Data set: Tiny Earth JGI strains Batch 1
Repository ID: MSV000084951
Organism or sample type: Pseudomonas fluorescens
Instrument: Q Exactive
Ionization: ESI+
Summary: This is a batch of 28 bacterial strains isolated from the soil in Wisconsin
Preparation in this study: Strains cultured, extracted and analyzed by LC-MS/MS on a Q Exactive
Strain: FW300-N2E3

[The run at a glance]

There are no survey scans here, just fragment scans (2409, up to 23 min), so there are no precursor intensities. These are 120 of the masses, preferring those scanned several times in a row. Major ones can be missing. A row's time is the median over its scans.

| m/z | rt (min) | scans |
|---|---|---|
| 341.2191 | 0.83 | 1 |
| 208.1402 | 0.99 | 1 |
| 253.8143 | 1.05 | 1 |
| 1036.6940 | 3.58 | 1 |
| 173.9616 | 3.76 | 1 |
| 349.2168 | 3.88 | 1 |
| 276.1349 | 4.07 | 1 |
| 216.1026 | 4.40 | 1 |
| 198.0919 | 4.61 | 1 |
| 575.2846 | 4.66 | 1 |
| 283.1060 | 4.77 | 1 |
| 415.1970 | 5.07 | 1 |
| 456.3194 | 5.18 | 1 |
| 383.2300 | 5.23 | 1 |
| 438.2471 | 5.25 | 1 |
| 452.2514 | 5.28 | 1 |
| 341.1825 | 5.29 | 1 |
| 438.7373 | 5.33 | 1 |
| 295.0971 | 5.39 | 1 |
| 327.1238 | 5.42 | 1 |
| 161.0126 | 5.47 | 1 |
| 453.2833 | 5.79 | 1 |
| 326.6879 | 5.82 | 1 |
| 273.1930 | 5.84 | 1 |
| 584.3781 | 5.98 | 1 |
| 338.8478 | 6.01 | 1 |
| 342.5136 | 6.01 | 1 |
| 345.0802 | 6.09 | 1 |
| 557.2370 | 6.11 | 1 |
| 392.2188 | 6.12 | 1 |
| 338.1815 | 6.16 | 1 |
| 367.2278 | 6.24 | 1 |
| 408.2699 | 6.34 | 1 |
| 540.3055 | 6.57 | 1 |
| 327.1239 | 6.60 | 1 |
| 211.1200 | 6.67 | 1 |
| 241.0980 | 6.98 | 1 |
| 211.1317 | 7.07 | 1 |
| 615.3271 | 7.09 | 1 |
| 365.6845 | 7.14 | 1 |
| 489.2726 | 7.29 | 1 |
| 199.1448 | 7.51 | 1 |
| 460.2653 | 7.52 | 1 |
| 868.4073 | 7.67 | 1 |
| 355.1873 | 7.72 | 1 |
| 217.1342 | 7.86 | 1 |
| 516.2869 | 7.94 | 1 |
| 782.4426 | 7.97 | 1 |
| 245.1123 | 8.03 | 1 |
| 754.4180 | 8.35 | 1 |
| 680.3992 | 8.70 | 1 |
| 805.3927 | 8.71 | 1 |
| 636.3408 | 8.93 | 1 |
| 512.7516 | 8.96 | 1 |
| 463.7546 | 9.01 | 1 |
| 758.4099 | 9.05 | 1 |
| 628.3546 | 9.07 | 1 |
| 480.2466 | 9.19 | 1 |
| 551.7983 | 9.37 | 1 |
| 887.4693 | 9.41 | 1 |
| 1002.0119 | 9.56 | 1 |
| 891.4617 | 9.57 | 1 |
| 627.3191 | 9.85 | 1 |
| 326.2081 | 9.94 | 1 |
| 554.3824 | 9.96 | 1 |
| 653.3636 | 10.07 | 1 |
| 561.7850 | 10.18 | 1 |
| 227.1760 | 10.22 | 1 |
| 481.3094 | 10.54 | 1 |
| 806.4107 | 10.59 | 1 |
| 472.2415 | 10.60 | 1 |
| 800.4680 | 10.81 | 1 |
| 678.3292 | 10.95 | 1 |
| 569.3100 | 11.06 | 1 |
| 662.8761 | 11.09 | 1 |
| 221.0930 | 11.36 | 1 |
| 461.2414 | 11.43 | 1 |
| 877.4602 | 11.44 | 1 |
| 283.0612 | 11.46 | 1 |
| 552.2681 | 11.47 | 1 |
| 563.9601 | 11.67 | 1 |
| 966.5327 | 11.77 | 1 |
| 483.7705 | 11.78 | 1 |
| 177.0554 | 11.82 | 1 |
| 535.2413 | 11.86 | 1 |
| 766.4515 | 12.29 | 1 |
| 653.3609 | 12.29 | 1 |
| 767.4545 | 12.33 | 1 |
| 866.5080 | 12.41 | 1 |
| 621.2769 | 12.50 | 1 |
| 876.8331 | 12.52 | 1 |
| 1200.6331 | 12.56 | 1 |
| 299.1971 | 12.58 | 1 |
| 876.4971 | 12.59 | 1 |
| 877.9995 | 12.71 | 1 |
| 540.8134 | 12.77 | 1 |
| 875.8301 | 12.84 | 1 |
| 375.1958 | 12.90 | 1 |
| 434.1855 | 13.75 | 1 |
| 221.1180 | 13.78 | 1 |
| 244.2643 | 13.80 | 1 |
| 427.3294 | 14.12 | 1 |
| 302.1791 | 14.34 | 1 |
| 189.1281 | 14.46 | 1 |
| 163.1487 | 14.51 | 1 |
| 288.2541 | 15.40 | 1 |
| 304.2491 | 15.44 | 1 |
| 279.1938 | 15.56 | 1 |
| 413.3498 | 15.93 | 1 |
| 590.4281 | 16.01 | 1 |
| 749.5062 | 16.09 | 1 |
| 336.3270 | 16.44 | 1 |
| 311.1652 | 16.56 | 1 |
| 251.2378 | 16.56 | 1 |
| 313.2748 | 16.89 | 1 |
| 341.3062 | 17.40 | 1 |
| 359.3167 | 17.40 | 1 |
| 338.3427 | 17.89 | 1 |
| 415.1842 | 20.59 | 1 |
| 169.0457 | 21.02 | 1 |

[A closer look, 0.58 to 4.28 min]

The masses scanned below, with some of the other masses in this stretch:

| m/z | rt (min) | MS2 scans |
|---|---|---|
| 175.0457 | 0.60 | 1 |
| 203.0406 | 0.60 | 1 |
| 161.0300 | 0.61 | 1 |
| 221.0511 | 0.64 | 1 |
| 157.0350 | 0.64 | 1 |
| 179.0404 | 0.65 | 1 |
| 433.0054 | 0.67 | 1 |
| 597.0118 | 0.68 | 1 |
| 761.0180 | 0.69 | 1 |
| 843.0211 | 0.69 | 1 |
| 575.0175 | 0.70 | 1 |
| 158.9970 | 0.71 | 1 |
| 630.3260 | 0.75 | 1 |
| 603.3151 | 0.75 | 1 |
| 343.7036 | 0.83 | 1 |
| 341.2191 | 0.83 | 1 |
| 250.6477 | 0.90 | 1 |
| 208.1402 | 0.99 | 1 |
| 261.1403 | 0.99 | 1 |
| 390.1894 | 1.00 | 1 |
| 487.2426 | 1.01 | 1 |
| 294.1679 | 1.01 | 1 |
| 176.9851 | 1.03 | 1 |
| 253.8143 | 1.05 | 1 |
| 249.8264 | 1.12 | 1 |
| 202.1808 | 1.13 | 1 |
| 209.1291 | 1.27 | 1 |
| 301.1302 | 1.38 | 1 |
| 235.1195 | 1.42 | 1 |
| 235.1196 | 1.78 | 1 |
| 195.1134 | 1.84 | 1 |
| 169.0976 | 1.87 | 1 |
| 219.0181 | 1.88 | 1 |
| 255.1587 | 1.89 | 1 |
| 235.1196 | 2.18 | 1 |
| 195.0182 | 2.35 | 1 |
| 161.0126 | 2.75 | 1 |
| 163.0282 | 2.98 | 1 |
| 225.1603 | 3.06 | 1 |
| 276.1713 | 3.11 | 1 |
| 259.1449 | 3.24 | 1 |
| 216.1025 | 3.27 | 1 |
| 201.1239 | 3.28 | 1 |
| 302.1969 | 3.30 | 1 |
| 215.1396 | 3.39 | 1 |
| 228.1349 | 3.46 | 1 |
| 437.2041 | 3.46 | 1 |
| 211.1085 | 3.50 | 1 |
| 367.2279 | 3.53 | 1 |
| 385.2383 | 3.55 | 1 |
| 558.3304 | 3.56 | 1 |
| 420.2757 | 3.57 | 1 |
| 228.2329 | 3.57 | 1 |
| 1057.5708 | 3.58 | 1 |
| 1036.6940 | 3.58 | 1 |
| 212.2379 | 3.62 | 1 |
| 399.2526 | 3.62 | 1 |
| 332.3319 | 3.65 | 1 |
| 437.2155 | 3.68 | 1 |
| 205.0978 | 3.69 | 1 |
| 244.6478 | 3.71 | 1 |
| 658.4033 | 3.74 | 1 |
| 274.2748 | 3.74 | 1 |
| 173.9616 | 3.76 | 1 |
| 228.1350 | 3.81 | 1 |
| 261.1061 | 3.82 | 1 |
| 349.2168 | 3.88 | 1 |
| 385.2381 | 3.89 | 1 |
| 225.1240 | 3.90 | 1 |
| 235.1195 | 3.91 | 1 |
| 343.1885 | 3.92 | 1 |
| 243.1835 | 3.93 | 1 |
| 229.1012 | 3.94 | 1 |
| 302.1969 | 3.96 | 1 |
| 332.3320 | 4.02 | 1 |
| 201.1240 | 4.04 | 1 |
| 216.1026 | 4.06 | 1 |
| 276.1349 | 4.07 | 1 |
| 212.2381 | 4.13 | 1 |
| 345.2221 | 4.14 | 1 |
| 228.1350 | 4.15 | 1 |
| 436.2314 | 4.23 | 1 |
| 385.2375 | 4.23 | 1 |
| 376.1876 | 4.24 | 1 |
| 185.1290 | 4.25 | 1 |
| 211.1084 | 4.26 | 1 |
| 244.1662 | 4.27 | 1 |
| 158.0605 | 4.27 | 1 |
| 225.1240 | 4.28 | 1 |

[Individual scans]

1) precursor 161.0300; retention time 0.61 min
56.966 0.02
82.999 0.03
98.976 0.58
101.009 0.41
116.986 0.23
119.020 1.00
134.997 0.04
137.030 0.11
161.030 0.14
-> Reads as magnesium adduct ion (MgC4H9O5+). A better scan would help confirm this. Estimated probability 0.82.

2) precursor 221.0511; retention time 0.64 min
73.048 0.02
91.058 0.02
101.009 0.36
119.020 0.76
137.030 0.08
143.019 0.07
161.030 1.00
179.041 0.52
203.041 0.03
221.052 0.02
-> Neutral losses: C2H2O to 179.041, C2H4O2 to 161.030. No formula scored well. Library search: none.

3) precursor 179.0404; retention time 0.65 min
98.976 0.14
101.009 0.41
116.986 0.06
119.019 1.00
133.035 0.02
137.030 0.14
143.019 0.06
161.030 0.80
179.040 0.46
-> Neutral losses: H2O to 161.030, C2H2O to 137.030, C2H4O2 to 119.019. No formula scored well. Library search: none.

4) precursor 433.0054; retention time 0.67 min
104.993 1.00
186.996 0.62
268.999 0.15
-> Reads as salt cluster ion (C10H15O10Na6+). Estimated probability 0.87.

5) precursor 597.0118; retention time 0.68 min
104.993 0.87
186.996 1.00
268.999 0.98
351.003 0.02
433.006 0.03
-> Reads as salt cluster ion (C14H21O14Na8+). Estimated probability 0.94.

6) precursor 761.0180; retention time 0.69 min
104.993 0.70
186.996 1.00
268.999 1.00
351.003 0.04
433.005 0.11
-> Reads as salt cluster ion (C18H27O18Na10+). Estimated probability 0.85.

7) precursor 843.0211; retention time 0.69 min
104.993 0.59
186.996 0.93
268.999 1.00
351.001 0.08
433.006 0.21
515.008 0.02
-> Reads as salt cluster ion (C20H30O20Na11+). Estimated probability 0.67.

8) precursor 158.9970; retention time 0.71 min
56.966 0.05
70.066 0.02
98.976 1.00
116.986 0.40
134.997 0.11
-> Likely inorganic or metal-containing ion. Estimated probability 0.80.

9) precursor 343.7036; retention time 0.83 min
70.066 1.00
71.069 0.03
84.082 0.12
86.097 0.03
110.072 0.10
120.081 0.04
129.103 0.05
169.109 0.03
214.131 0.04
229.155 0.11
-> Fragments with one fitting formula: 129.103 C6H13N2O+, 110.072 C5H8N3+, 84.082 C5H10N+. No formula scored well. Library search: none.

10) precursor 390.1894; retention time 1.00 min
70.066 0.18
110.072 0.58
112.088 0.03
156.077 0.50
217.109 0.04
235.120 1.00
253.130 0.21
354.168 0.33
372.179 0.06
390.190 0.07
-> Likely formula C17H23N7O4 ([M+H]+, ion C17H24N7O4+). Estimated probability 0.98. Likely class: Carboxylic acids and derivatives.
Peaks: 70.066 C4H8N+; 110.072 C5H8N3+; 156.077 C6H10N3O2+; 235.120 C11H15N4O2+; 253.130 C11H17N4O3+; 354.168 C17H20N7O2+; 372.179 C17H22N7O3+; 390.190 C17H24N7O4+ precursor
Candidates for C17H23N7O4 [M+H]+, with the chance of each: NC(Cc1cnc[nH]1)C(=O)N1CCCC1C(=O)NC(Cc1cnc[nH]1)C(=O)O 13%; O=C(O)C(Cc1cnc[nH]1)NC(=O)C(Cc1cnc[nH]1)NC(=O)C1CCCN1 10%; other 77%

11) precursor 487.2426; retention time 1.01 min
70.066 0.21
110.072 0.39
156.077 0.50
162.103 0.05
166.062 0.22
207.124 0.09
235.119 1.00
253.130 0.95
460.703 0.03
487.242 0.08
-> Likely formula C22H30N8O5 ([M+H]+, ion C22H31N8O5+). Estimated probability 1.00. Likely class: Polypeptides.
Peaks: 70.066 C4H8N+; 110.072 C5H8N3+; 156.077 C6H10N3O2+; 162.103 C9H12N3+; 166.062 C7H8N3O2+; 235.119 C11H15N4O2+; 253.130 C11H17N4O3+; 487.242 C22H31N8O5+ precursor
Candidates for C22H30N8O5 [M+H]+, with the chance of each: O=C(O)C(Cc1cnc[nH]1)NC(=O)C1CCCN1C(=O)C(Cc1cnc[nH]1)NC(=O)C1CCCN1 (in silico) 19%; other 81%

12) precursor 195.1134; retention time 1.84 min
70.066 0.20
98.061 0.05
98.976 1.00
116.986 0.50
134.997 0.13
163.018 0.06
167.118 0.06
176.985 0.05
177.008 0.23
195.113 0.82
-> Tentative composition C10H15N2O2+. Some main peaks are unassigned, so the spectrum may be mixed.

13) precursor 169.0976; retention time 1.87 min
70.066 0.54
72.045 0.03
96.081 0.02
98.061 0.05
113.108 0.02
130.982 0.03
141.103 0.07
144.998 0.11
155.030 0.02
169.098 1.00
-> Tentatively Cyclo(-Ala-Pro), CC1N=C(O)C2CCCN2C1=O (C8H12N2O2, [M+H]+). Estimated probability 0.70. Likely class: Carboxylic acids and derivatives.
Peaks: 70.066 C4H8N+; 72.045 C3H6NO+; 98.061 C5H8NO+; 141.103 C7H13N2O+; 169.098 C8H13N2O2+ precursor
Candidates for C8H12N2O2 [M+H]+, with the chance of each: Cyclo(-Ala-Pro), CC1N=C(O)C2CCCN2C1=O 70%; other 30%

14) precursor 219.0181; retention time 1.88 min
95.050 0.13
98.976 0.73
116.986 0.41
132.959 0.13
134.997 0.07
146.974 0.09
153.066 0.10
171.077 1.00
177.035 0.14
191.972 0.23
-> No formula scored well. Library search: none.

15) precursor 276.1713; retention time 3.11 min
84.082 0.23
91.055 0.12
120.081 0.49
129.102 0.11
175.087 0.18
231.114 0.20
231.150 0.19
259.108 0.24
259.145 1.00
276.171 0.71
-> Tentative composition C15H22N3O2+. Estimated probability 0.58.
Peaks: 84.082 C5H10N+; 91.055 C7H7+; 120.081 C8H10N+; 129.102 C6H13N2O+; 175.087 C10H11N2O+; 231.114 C13H15N2O2+; 231.150 C14H19N2O+; 259.145 C15H19N2O2+; 276.171 C15H22N3O2+ precursor
Candidates for C15H21N3O2 [M+H]+, with the chance of each: 3-(4-aminobutyl)-6-benzylpiperazine-2,5-dione, NCCCCC1NC(=O)C(Cc2ccccc2)NC1=O 38%; other 62%

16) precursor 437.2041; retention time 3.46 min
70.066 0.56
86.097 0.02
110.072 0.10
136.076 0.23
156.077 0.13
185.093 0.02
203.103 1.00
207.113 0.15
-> Likely formula C20H28N4O7 ([M+H]+, ion C20H29N4O7+). Estimated probability 0.99.
Peaks: 70.066 C4H8N+; 110.072 C5H8N3+; 136.076 C8H10NO+; 156.077 C6H10N3O2+; 203.103 C8H15N2O4+; 207.113 C11H15N2O2+
Candidates for C20H28N4O7 [M+H]+, with the chance of each: CC(NC(=O)C(N)Cc1ccc(O)cc1)C(=O)N1CCCC1C(=O)NC(CO)C(=O)O (in silico) 10%; CC(N)C(=O)NC(Cc1ccc(O)cc1)C(=O)N1CCCC1C(=O)NC(CO)C(=O)O (in silico) 6%; other 84%

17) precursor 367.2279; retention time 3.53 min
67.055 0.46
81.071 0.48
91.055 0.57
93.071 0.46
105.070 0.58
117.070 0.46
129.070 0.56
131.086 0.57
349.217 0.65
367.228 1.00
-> Neutral losses: H2O to 349.217. Fragments with one fitting formula: 131.086 C10H11+, 129.070 C10H9+, 117.070 C9H9+, 105.070 C8H9+, 93.071 C7H9+, 91.055 C7H7+, 81.071 C6H9+. Often a marker: 91.055 (benzyl or tropylium); isomers are possible. No formula scored well. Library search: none.

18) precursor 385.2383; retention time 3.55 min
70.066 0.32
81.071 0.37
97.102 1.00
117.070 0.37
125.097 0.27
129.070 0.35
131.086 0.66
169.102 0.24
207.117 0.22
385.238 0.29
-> Fragments with one fitting formula: 169.102 C13H13+, 131.086 C10H11+, 129.070 C10H9+, 125.097 C8H13O+, 117.070 C9H9+, 97.102 C7H13+, 81.071 C6H9+. No formula scored well. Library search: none.

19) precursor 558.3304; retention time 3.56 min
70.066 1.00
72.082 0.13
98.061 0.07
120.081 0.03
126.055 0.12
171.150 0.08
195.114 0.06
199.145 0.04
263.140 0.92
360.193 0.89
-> [M+H]+ of C29H43N5O6; a weak lead is CC(C)C(N)C(=O)NC(C(=O)N1CCCC1C(=O)N1CCCC1C(=O)NC(Cc1ccccc1)C(=O)O)C(C)C or something close to it. Estimated probability 0.53. Likely class: Polypeptides.
Peaks: 70.066 C4H8N+; 72.082 C4H10N+; 98.061 C5H8NO+; 126.055 C6H8NO2+; 171.150 C9H19N2O+; 195.114 C10H15N2O2+; 263.140 C14H19N2O3+; 360.193 C19H26N3O4+
Candidates for C29H43N5O6 [M+H]+, with the chance of each: CC(C)C(N)C(=O)NC(C(=O)N1CCCC1C(=O)N1CCCC1C(=O)NC(Cc1ccccc1)C(=O)O)C(C)C 46%; other 54%

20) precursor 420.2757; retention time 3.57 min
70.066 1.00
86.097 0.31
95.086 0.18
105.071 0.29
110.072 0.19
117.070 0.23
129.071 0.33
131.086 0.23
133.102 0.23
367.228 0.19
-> Ion formula C24H38NO5+; adduct and structure open. Estimated probability 0.94.
Peaks: 70.066 C4H8N+; 86.097 C5H12N+; 95.086 C7H11+; 105.071 C8H9+; 117.070 C9H9+; 129.071 C10H9+; 131.086 C10H11+; 133.102 C10H13+; 367.228 C24H31O3+

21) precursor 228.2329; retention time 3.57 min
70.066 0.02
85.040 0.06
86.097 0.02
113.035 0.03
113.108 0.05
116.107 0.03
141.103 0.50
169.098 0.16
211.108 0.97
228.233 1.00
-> Tentative composition C14H30NO+. The call may need more than this one scan. Some main peaks are unassigned, so the spectrum may be mixed.

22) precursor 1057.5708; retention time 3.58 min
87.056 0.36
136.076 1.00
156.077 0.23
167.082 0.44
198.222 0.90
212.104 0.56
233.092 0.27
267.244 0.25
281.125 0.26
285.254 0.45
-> Likely formula C49H76N12O14 ([M+H]+, ion C49H77N12O14+). Estimated probability 0.95.
Peaks: 87.056 C3H7N2O+; 136.076 C8H10NO+; 156.077 C6H10N3O2+; 167.082 C8H11N2O2+; 198.222 C13H28N+; 212.104 C9H14N3O3+; 233.092 C12H13N2O3+; 267.244 C16H31N2O+; 281.125 C12H17N4O4+; 285.254 C16H33N2O2+
Candidates for C49H76N12O14 [M+H]+, with the chance of each: Iturin A-4, CC(C)CCCCCCCCCC1CC(O)=NC(CC(N)=O)C(O)=NC(Cc2ccc(O)cc2)C(O)=NC(CC(N)=O)C(O)=NC(CCC(N)=O)C(=O)N2CCCC2C(O)=NC(CC(N)=O)C(O)=NC(CO)C(O)=N1 16%; C-15 iturin A, CCC(C)CCCCCCCCC1CC(=O)NC(CC(N)=O)C(=O)NC(Cc2ccc(O)cc2)C(=O)NC(CC(N)=O)C(=O)NC(CCC(N)=O)C(=O)N2CCCC2C(=O)NC(CC(N)=O)C(=O)NC(CO)C(=O)N1 6%; other 78%

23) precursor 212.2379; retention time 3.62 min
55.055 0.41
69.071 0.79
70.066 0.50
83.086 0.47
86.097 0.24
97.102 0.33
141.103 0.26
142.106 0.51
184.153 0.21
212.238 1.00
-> Likely formula C14H29N ([M+H]+, ion C14H30N+). Estimated probability 0.87.
Peaks: 55.055 C4H7+; 69.071 C5H9+; 70.066 C4H8N+; 83.086 C6H11+; 86.097 C5H12N+; 97.102 C7H13+; 212.238 C14H30N+ precursor

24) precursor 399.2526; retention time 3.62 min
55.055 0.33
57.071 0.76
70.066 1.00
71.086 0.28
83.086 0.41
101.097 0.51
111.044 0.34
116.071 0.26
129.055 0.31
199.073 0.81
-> Fragments with one fitting formula: 129.055 C6H9O3+, 116.071 C5H10NO2+, 111.044 C6H7O2+, 101.097 C6H13O+, 83.086 C6H11+. No formula scored well. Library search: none.

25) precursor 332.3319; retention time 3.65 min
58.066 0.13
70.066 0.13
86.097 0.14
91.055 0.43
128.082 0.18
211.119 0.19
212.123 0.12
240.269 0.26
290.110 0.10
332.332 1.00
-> Ion formula C23H42N+; adduct and structure open. Estimated probability 1.00. Likely class: Benzene and substituted derivatives.
Peaks: 58.066 C3H8N+; 70.066 C4H8N+; 86.097 C5H12N+; 91.055 C7H7+; 240.269 C16H34N+; 332.332 C23H42N+ precursor

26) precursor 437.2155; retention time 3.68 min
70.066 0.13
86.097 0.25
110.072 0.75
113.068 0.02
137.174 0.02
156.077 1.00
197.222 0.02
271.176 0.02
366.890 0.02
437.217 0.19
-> Ion formula C19H29N6O6+; adduct and structure open. Estimated probability 0.96. Likely class: Polypeptides.
Peaks: 70.066 C4H8N+; 86.097 C5H12N+; 110.072 C5H8N3+; 156.077 C6H10N3O2+; 437.217 C19H29N6O6+ precursor

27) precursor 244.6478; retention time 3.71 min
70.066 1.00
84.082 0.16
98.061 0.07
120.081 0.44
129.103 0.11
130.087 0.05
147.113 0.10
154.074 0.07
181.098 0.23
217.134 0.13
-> No formula scored well. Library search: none.

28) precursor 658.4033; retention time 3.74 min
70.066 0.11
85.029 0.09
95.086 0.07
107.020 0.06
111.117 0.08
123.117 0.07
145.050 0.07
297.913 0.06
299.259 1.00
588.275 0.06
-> Tentative composition C30H60NO14+.
Peaks: 85.029 C4H5O2+; 95.086 C7H11+; 111.117 C8H15+; 123.117 C9H15+; 145.050 C6H9O4+; 299.259 C18H35O3+

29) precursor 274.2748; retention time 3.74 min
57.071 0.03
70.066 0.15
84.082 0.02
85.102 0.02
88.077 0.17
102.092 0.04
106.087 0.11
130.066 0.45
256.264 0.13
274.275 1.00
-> Ion formula C16H36NO2+; adduct and structure open. Estimated probability 1.00.
Peaks: 57.071 C4H9+; 85.102 C6H13+; 256.264 C16H34NO+; 274.275 C16H36NO2+ precursor

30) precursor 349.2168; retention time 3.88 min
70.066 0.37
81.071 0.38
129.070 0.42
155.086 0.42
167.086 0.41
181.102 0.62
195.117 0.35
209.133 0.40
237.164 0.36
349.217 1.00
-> Fragments with one fitting formula: 155.086 C12H11+, 129.070 C10H9+. Candidate ion formulas, none certain: C16H33N2O4S+ 0.18. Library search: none.

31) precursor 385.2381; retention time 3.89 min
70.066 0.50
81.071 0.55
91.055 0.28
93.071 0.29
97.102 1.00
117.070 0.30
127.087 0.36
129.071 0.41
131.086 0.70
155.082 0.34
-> Fragments with one fitting formula: 155.082 C7H11N2O2+, 131.086 C10H11+, 129.071 C10H9+, 127.087 C6H11N2O+, 117.070 C9H9+, 97.102 C7H13+, 93.071 C7H9+, 91.055 C7H7+. Often a marker: 91.055 (benzyl or tropylium); isomers are possible. No formula scored well. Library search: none.

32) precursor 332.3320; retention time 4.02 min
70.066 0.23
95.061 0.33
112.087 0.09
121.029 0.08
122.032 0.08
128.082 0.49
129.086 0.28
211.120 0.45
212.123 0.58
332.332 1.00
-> Fragments with one fitting formula: 128.082 C5H10N3O+, 112.087 C5H10N3+, 95.061 C5H7N2+. No formula scored well. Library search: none.

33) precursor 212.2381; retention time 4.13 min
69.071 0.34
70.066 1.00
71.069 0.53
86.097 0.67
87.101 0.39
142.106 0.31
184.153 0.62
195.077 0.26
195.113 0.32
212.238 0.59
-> Likely formula C14H29N ([M+H]+, ion C14H30N+).

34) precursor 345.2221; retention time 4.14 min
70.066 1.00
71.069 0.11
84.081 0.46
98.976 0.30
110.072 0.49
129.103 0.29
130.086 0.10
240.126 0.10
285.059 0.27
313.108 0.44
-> Fragments with one fitting formula: 130.086 C6H12NO2+, 129.103 C6H13N2O+, 110.072 C5H8N3+, 84.081 C5H10N+. Often a marker: 110.072 (histidine immonium), 84.081 (lysine or pipecolate immonium); isomers are possible. No formula scored well. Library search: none.

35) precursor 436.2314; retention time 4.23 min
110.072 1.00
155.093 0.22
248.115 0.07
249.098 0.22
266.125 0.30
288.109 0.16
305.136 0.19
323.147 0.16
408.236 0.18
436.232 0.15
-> Likely formula C19H29N7O5 ([M+H]+, ion C19H30N7O5+). Estimated probability 0.94.
Peaks: 110.072 C5H8N3+; 155.093 C6H11N4O+; 248.115 C11H14N5O2+; 249.098 C9H11N7O2+•; 266.125 C11H16N5O3+; 288.109 C13H14N5O3+; 305.136 C13H17N6O3+; 323.147 C13H19N6O4+; 408.236 C18H30N7O4+; 436.232 C19H30N7O5+ precursor

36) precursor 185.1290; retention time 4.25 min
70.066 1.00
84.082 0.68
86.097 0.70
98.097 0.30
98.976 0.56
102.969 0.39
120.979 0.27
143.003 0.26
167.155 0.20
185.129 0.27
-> Ion formula C9H17N2O2+; adduct and structure open. Estimated probability 0.99.
Peaks: 70.066 C4H8N+; 84.082 C5H10N+; 86.097 C5H12N+; 98.097 C6H12N+; 185.129 C9H17N2O2+ precursor

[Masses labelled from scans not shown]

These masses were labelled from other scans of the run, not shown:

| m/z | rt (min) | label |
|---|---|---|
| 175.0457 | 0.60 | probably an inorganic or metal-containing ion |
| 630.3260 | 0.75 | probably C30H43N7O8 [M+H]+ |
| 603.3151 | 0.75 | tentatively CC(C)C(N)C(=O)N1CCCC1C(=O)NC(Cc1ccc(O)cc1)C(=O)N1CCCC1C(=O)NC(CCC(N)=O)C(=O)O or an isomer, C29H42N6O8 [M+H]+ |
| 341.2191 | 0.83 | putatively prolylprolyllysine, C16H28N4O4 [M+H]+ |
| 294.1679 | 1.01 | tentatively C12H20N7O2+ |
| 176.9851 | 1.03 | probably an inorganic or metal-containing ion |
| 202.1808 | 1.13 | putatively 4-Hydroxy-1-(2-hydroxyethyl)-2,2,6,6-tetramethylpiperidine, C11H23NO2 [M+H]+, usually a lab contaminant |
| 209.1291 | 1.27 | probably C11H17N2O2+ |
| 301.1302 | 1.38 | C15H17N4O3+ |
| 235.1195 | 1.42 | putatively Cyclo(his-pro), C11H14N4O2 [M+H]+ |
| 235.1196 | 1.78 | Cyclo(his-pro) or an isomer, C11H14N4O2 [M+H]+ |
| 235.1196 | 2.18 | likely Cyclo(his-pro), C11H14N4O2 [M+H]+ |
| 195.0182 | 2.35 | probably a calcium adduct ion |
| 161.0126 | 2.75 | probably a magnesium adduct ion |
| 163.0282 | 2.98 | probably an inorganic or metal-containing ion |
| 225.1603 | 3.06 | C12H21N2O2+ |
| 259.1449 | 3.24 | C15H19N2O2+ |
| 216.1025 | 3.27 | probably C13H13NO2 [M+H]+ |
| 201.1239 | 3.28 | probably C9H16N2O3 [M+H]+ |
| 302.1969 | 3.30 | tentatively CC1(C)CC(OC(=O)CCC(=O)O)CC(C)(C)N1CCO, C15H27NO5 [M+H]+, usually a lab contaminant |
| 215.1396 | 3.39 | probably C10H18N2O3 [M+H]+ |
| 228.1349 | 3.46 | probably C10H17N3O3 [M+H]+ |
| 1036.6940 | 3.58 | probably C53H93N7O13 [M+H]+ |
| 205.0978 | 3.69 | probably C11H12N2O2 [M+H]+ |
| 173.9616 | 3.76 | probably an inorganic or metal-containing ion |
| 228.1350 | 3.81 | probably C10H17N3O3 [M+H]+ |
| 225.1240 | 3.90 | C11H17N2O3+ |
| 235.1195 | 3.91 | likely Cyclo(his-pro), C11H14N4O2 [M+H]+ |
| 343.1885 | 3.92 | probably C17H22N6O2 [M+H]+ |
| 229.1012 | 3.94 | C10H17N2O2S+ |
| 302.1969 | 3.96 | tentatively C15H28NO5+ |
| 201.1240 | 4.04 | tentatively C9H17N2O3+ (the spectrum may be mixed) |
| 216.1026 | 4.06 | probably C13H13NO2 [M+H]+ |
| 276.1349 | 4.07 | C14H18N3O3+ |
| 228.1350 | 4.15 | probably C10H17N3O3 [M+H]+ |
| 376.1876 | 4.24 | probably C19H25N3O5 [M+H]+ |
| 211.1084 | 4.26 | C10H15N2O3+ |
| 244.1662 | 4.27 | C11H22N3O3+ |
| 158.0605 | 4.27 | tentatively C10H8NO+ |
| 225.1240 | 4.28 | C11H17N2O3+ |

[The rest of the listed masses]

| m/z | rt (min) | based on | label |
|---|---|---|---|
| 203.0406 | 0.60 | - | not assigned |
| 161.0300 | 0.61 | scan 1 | probably a magnesium adduct ion |
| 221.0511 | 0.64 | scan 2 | not assigned |
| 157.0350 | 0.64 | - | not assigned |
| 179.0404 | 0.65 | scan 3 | not assigned |
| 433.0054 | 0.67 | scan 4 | probably a salt cluster ion |
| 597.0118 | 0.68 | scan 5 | probably a salt cluster ion |
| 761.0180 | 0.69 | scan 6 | probably a salt cluster ion |
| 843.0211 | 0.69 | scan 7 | probably a salt cluster ion |
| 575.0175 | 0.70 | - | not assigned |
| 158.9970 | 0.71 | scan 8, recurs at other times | probably an inorganic or metal-containing ion (perhaps background, or a peak's tail) |
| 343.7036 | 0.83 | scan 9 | not assigned |
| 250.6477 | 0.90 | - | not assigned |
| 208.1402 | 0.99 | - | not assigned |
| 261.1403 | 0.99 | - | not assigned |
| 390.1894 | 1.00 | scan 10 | probably C17H23N7O4 [M+H]+ |
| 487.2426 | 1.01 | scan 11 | probably C22H30N8O5 [M+H]+ |
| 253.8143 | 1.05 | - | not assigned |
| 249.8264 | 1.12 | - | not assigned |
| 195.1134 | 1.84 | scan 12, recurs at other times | tentatively C10H15N2O2+ (the spectrum may be mixed) (perhaps background, or a peak's tail) |
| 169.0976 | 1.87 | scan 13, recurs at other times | tentatively Cyclo(-Ala-Pro), C8H12N2O2 [M+H]+ (perhaps background, or a peak's tail) |
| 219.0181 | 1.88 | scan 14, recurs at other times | not assigned (perhaps background, or a peak's tail) |
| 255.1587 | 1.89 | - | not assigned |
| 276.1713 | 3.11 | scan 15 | tentatively C15H22N3O2+ |
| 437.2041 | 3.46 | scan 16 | probably C20H28N4O7 [M+H]+ |
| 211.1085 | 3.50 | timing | probably [M+H-NH3]+ of the molecule that gives 228.1349 (C10H17N3O3) |
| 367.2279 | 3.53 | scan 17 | not assigned |
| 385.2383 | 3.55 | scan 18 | not assigned |
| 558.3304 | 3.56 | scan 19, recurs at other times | tentatively CC(C)C(N)C(=O)NC(C(=O)N1CCCC1C(=O)N1CCCC1C(=O)NC(Cc1ccccc1)C(=O)O)C(C)C or an isomer, C29H43N5O6 [M+H]+ (perhaps background, or a peak's tail) |
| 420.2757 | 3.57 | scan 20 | C24H38NO5+ |
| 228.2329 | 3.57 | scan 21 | tentatively C14H30NO+ (the spectrum may be mixed) |
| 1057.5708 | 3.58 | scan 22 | probably C49H76N12O14 [M+H]+ |
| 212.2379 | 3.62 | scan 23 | probably C14H29N [M+H]+ |
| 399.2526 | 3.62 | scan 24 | not assigned |
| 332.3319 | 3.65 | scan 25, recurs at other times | C23H42N+ (perhaps background, or a peak's tail) |
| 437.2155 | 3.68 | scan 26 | C19H29N6O6+ |
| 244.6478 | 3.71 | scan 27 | not assigned |
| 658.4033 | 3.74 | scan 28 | tentatively C30H60NO14+ |
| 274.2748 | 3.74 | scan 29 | C16H36NO2+ |
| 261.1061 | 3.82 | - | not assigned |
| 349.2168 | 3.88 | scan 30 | not assigned |
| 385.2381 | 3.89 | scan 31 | not assigned |
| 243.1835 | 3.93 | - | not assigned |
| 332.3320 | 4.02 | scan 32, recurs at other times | not assigned (perhaps background, or a peak's tail) |
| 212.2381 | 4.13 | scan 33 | probably C14H29N [M+H]+ |
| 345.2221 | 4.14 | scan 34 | not assigned |
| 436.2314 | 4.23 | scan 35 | probably C19H29N7O5 [M+H]+ |
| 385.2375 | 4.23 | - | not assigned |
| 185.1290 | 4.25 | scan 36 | C9H17N2O2+ |

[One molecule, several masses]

- At 3.46 min, 2 masses probably come from one molecule, C10H17N3O3: 228.1349 [M+H]+ and 211.1085 [M+H-NH3]+.